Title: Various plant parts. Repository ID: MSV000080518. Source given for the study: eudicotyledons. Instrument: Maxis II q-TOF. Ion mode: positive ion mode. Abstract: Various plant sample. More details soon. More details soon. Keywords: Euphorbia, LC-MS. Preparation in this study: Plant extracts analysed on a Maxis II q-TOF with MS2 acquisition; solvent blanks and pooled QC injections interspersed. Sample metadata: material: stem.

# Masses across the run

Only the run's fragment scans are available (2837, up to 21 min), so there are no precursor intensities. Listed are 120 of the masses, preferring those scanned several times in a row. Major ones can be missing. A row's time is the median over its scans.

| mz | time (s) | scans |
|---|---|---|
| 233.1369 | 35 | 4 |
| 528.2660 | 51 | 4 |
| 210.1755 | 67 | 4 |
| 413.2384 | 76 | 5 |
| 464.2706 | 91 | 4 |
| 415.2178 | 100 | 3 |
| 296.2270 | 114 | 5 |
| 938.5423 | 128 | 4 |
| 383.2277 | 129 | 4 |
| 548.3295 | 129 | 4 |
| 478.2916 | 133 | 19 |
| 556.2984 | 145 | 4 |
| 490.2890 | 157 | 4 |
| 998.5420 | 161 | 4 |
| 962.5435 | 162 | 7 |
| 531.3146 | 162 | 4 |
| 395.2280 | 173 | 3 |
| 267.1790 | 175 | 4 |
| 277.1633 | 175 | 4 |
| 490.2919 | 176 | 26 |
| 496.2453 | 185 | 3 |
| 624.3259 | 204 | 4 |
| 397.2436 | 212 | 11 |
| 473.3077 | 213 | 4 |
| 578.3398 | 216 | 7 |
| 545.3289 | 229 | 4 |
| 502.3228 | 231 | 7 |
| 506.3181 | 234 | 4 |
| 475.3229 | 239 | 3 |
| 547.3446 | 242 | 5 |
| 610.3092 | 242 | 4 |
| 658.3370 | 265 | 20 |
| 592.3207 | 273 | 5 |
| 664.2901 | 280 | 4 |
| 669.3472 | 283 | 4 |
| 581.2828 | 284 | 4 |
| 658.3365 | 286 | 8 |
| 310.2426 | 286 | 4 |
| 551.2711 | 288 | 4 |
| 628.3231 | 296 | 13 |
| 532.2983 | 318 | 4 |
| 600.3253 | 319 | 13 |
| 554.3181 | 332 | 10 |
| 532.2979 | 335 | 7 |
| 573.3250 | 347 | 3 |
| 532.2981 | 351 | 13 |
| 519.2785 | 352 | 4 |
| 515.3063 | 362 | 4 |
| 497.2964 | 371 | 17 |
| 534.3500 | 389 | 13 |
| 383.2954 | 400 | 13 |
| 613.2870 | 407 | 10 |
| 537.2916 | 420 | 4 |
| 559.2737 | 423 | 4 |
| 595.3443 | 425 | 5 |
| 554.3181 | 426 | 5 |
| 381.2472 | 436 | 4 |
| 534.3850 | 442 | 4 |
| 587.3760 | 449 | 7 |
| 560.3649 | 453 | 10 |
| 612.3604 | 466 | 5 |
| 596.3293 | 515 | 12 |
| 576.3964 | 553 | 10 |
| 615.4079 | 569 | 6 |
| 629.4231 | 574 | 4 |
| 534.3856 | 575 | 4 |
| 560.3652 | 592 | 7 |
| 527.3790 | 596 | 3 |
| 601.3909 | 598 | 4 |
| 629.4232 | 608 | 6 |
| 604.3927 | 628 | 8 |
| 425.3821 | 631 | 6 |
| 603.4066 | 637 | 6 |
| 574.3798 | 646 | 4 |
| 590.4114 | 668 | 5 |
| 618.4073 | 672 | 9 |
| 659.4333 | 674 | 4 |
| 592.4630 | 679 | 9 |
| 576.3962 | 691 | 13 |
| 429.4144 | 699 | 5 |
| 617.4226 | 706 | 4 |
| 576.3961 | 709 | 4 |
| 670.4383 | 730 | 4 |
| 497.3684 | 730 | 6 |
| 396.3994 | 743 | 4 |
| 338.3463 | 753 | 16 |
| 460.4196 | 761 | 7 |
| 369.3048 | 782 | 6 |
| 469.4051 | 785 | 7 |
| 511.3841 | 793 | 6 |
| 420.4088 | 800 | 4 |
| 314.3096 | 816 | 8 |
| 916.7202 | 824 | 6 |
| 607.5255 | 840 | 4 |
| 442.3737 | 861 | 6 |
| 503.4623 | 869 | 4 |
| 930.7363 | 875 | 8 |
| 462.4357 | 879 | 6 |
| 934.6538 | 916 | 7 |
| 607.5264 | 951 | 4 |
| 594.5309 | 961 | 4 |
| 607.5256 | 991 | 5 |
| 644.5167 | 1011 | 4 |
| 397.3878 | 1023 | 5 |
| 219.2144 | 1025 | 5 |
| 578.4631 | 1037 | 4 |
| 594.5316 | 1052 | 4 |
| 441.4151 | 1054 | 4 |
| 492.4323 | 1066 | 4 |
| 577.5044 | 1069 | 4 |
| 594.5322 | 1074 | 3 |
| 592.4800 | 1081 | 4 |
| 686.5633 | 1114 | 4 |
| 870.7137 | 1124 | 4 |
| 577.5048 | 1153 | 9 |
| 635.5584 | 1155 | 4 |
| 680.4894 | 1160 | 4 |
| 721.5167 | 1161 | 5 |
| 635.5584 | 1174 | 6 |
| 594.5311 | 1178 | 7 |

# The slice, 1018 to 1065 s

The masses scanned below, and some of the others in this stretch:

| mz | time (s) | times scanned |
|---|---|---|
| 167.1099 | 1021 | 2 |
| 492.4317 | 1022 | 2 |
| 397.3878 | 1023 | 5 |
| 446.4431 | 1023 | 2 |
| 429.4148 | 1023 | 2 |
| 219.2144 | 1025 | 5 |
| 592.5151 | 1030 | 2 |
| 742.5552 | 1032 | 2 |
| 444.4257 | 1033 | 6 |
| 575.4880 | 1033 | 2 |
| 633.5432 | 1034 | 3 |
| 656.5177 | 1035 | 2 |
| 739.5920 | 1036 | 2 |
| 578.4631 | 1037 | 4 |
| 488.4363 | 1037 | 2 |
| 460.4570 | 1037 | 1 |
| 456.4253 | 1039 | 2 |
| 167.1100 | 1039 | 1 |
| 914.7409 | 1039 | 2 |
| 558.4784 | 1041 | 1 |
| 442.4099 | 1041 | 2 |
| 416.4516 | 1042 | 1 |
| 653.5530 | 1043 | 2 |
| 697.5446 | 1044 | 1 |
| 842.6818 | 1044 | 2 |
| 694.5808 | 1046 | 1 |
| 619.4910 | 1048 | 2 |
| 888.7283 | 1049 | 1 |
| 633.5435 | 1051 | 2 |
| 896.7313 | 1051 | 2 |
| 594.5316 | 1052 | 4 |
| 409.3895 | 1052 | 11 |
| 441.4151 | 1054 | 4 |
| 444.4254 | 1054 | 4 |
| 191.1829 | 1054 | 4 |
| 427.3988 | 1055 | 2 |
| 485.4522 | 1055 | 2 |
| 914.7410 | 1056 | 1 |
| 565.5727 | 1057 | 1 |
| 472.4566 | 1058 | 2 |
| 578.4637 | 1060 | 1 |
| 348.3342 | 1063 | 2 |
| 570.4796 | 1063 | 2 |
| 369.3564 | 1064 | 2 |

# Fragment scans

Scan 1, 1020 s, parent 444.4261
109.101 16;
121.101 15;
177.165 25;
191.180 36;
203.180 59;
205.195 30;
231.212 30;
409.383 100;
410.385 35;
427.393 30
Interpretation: No confident match or formula.

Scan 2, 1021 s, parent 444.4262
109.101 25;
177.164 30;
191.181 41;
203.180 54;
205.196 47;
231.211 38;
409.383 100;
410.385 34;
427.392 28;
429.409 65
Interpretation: Not annotated.

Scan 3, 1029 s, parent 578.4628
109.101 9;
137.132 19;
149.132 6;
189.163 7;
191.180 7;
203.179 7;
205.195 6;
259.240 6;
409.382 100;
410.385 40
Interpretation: Ion formula probably C38H60NO3+. A better scan would help confirm this. (p = 0.58).
Fragment ions: 409.382: C30H49+ (loss of C8H11NO3); 259.240: C19H31+; 205.195: C15H25+; 203.179: C15H23+; 191.180: C14H23+; 189.163: C14H21+; 149.132: C11H17+; 137.132: C10H17+; 109.101: C8H13+

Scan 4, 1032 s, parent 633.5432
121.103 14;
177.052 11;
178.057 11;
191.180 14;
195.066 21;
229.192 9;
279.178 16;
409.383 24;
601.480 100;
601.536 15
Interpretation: Not annotated.

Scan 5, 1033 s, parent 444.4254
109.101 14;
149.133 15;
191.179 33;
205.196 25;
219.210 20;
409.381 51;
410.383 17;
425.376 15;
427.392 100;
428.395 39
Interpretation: Ion C30H54NO+, likely [M+NH4]+ of C30H50O; structure open. A better scan would help confirm this. (p = 0.81).
Fragment ions: 427.392: C30H51O+ (loss of NH3); 409.381: C30H49+ (loss of H2O + NH3); 219.210: C16H27+; 205.196: C15H25+; 191.179: C14H23+; 149.133: C11H17+; 109.101: C8H13+

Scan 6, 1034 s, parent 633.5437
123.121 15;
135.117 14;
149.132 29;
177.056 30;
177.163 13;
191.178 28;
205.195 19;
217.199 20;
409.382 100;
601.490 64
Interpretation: Unassigned.

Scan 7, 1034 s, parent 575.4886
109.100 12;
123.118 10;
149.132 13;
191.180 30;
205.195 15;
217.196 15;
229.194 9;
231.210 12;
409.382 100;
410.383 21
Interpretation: Ion C40H63O2+, likely [M+H]+ of C40H62O2; structure open. (p = 0.79).
Fragment ions: 409.382: C30H49+ (loss of C10H14O2); 231.210: C17H27+; 229.194: C17H25+; 217.196: C16H25+; 205.195: C15H25+; 191.180: C14H23+; 149.132: C11H17+; 123.118: C9H15+; 109.100: C8H13+

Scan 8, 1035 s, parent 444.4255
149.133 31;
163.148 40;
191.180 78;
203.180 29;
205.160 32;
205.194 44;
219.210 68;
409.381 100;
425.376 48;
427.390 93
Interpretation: Ion C30H54NO+, likely [M+NH4]+ of C30H50O; structure open. A better scan would help confirm this. (p = 0.80).
Fragment ions: 427.390: C30H51O+ (loss of NH3); 409.381: C30H49+ (loss of H2O + NH3); 219.210: C16H27+; 205.194: C15H25+; 205.160: C14H21O+; 203.180: C15H23+; 191.180: C14H23+; 163.148: C12H19+; 149.133: C11H17+

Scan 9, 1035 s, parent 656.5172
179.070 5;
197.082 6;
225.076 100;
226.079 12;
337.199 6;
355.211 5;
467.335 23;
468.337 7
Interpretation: Ion formula probably C37H70NO8+. A better scan would help confirm this. (p = 0.63).
Fragment ions: 467.335: C27H47O6+ (loss of C10H23NO2); 355.211: C19H31O6+; 337.199: C19H29O5+; 225.076: C11H13O5+; 197.082: C10H13O4+; 179.070: C10H11O3+

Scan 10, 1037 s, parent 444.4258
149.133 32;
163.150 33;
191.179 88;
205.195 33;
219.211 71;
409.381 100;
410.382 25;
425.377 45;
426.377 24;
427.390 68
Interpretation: By mass alone: 163.150 C12H19+, 149.133 C11H17+.

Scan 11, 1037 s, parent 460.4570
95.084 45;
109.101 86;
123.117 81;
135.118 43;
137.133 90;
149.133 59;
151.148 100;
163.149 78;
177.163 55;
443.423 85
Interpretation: By mass alone: 163.149 C12H19+, 149.133 C11H17+, 135.118 C10H15+.

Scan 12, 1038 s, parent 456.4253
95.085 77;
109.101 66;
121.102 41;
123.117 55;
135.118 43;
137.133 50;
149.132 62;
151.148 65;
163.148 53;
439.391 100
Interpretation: By mass alone: 137.133 C10H17+, 135.118 C10H15+, 121.102 C9H13+.

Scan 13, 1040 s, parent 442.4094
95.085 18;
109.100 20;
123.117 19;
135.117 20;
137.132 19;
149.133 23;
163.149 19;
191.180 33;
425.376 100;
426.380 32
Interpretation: Tentative formulas, best first: C30H52NO+, score 0.48. By mass alone: 163.149 C12H19+, 149.133 C11H17+, 123.117 C9H15+.

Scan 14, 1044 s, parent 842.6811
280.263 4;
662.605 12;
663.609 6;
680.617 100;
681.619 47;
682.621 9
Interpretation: Ion formula probably C48H92NO10+. A better scan would help confirm this. (p = 0.84).
Fragment ions: 680.617: C42H82NO5+ (loss of C6H10O5); 663.609: C46H79O2+; 662.605: C42H80NO4+ (loss of C6H12O6); 280.263: C18H34NO+

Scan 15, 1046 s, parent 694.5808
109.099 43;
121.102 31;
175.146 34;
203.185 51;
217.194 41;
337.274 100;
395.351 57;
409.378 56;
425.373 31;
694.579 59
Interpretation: By mass alone: 121.102 C9H13+.

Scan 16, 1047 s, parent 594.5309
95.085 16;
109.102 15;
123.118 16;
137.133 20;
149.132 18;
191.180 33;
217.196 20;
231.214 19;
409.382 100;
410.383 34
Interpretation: Ion formula probably C40H68NO2+. A better scan would help confirm this. (p = 0.50).
Fragment ions: 409.382: C30H49+ (loss of C10H19NO2); 217.196: C16H25+; 191.180: C14H23+; 149.132: C11H17+; 137.133: C10H17+; 123.118: C9H15+; 109.102: C8H13+; 95.085: C7H11+

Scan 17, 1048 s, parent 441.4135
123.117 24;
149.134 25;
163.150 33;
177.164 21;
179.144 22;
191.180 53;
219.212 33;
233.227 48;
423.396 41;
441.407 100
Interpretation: Ion formula probably C31H53O+. (p = 0.61).
Fragment ions: 441.407: C31H53O+ precursor; 423.396: C31H51+ (loss of H2O); 233.227: C17H29+; 219.212: C16H27+; 191.180: C14H23+; 179.144: C12H19O+; 177.164: C13H21+; 163.150: C12H19+; 123.117: C9H15+

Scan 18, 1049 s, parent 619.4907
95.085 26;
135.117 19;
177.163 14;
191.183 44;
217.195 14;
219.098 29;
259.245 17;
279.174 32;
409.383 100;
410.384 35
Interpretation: Ion formula probably C38H67O6+. (p = 0.55).
Fragment ions: 409.383: C30H49+; 279.174: C20H23O+; 217.195: C16H25+; 177.163: C13H21+; 135.117: C10H15+; 95.085: C7H11+

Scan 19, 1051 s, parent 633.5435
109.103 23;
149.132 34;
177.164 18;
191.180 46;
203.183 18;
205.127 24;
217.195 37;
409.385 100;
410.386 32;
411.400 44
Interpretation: Ion formula probably C40H73O5+. (p = 0.57).
Fragment ions: 411.400: C30H51+; 217.195: C16H25+; 191.180: C14H23+; 177.164: C13H21+; 149.132: C11H17+; 109.103: C8H13+

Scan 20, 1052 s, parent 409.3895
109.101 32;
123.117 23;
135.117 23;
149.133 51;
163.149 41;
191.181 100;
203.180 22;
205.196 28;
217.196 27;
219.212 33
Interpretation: Ion formula probably C26H50NO2+. The selected precursor is its M+1 isotope peak. (p = 0.51)

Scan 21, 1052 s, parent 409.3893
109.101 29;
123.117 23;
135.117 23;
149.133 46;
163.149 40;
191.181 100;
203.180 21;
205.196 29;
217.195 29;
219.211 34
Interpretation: Ion formula probably C26H50NO2+. The selected precursor is its M+1 isotope peak. (p = 0.53)

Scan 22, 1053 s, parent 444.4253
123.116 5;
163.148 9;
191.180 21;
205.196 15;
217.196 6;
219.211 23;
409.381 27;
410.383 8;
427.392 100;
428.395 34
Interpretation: Ion C30H54NO+, likely [M+NH4]+ of C30H50O; structure open. A better scan would help confirm this. (p = 0.87).
Fragment ions: 427.392: C30H51O+ (loss of NH3); 409.381: C30H49+ (loss of H2O + NH3); 219.211: C16H27+; 217.196: C16H25+; 205.196: C15H25+; 191.180: C14H23+; 163.148: C12H19+; 123.116: C9H15+

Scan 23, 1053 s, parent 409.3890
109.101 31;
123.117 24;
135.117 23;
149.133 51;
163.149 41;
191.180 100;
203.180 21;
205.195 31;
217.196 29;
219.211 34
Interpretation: By mass alone: 163.149 C12H19+, 149.133 C11H17+, 135.117 C10H15+, 123.117 C9H15+.

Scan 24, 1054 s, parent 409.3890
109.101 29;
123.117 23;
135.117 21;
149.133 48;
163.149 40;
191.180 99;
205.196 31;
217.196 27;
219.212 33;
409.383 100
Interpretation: By mass alone: 163.149 C12H19+, 149.133 C11H17+, 135.117 C10H15+, 123.117 C9H15+.

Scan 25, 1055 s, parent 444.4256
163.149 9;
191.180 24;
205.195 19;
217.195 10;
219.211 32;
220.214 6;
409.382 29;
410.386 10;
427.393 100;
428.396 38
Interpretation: By mass alone: 163.149 C12H19+.

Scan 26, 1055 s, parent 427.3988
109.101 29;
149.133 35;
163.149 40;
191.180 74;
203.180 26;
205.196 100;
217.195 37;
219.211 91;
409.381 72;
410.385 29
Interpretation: By mass alone: 163.149 C12H19+, 149.133 C11H17+.

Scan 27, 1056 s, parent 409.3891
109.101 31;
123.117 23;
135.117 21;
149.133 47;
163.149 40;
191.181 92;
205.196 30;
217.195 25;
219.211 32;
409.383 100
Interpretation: By mass alone: 163.149 C12H19+, 149.133 C11H17+, 135.117 C10H15+.

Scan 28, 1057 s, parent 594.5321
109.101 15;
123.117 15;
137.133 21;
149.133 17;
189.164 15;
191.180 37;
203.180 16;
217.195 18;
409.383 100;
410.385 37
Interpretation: By mass alone: 149.133 C11H17+, 137.133 C10H17+.

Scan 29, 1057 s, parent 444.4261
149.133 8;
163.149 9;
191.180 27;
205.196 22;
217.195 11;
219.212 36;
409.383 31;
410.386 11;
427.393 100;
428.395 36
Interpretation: By mass alone: 163.149 C12H19+, 149.133 C11H17+.

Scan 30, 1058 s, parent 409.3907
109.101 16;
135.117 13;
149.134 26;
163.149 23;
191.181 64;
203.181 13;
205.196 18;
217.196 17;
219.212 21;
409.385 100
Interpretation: By mass alone: 163.149 C12H19+, 149.134 C11H17+, 135.117 C10H15+.

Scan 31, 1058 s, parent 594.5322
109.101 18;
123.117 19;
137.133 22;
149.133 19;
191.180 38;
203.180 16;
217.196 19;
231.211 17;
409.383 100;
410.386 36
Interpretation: By mass alone: 149.133 C11H17+, 137.133 C10H17+.

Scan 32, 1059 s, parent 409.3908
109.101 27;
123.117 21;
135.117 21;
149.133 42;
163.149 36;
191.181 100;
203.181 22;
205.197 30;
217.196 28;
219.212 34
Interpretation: By mass alone: 163.149 C12H19+, 149.133 C11H17+, 135.117 C10H15+, 123.117 C9H15+.

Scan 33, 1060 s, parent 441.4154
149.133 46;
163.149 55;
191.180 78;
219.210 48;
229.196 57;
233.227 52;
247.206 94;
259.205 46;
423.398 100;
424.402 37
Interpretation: Ion formula probably C31H53O+. (p = 0.61).
Fragment ions: 423.398: C31H51+ (loss of H2O); 259.205: C18H27O+ (loss of C13H26); 247.206: C17H27O+ (loss of C14H26); 233.227: C17H29+; 229.196: C17H25+; 219.210: C16H27+; 191.180: C14H23+; 163.149: C12H19+; 149.133: C11H17+

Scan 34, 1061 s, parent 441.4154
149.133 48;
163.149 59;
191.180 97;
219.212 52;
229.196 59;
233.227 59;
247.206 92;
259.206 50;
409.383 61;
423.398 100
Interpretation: Ion C31H53O+, likely [M+H]+ of C31H52O; structure open. (p = 0.89).
Fragment ions: 423.398: C31H51+ (loss of H2O); 409.383: C30H49+ (loss of CH4O); 259.206: C18H27O+ (loss of C13H26); 247.206: C17H27O+ (loss of C14H26); 233.227: C17H29+; 229.196: C17H25+; 219.212: C16H27+; 191.180: C14H23+; 163.149: C12H19+; 149.133: C11H17+

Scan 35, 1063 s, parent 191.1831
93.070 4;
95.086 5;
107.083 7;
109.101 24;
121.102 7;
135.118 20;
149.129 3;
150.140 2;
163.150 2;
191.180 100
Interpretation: By mass alone: 163.150 C12H19+.

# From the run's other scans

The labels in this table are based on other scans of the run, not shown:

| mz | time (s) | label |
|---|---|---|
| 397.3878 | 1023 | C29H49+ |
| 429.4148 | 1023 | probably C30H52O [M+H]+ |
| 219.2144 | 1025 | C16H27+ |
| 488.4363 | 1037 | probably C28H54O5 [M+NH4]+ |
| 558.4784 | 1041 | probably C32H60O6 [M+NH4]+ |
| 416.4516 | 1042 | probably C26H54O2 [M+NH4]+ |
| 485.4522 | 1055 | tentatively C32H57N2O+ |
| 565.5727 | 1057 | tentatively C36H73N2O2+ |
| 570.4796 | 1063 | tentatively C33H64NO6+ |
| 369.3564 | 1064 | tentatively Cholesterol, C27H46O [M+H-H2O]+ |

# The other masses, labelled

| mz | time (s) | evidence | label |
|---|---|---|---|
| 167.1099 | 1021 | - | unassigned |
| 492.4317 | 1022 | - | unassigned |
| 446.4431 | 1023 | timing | probably [M+NH4]+ of the molecule that gives 429.4148 (C30H52O) |
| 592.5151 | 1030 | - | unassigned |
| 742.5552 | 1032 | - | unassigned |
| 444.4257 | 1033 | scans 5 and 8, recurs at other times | probably C30H50O [M+NH4]+ (perhaps background, or a peak's tail) |
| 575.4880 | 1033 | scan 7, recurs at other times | probably C40H62O2 [M+H]+ (perhaps background, or a peak's tail) |
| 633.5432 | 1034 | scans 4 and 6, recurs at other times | unassigned (perhaps background, or a peak's tail) |
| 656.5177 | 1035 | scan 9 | tentatively C37H70NO8+ |
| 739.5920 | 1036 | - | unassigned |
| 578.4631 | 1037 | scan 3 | tentatively C38H60NO3+ |
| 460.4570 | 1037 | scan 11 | unassigned |
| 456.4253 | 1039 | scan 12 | unassigned |
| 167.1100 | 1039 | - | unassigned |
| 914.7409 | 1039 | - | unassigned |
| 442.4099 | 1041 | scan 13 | unassigned |
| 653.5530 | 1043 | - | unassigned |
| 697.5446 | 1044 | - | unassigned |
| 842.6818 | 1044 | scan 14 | tentatively C48H92NO10+ |
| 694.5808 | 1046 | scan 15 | unassigned |
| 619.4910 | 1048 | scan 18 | tentatively C38H67O6+ |
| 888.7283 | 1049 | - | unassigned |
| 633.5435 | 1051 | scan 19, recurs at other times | tentatively C40H73O5+ (perhaps background, or a peak's tail) |
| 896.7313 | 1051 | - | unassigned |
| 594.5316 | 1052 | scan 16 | tentatively C40H68NO2+ |
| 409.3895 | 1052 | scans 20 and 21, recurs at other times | perhaps an isotope peak of C26H50NO2+ (perhaps background, or a peak's tail) |
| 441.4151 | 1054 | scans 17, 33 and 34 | probably C31H52O [M+H]+ |
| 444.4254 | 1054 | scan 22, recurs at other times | probably C30H50O [M+NH4]+ (perhaps background, or a peak's tail) |
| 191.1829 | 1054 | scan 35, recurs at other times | unassigned (perhaps background, or a peak's tail) |
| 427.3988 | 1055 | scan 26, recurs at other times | unassigned (perhaps background, or a peak's tail) |
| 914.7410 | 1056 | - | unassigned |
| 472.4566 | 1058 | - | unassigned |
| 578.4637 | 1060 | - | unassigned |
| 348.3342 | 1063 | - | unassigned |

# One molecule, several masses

- At 1023 s, 2 masses probably come from one molecule, C30H52O: 429.4148 [M+H]+ and 446.4431 [M+NH4]+.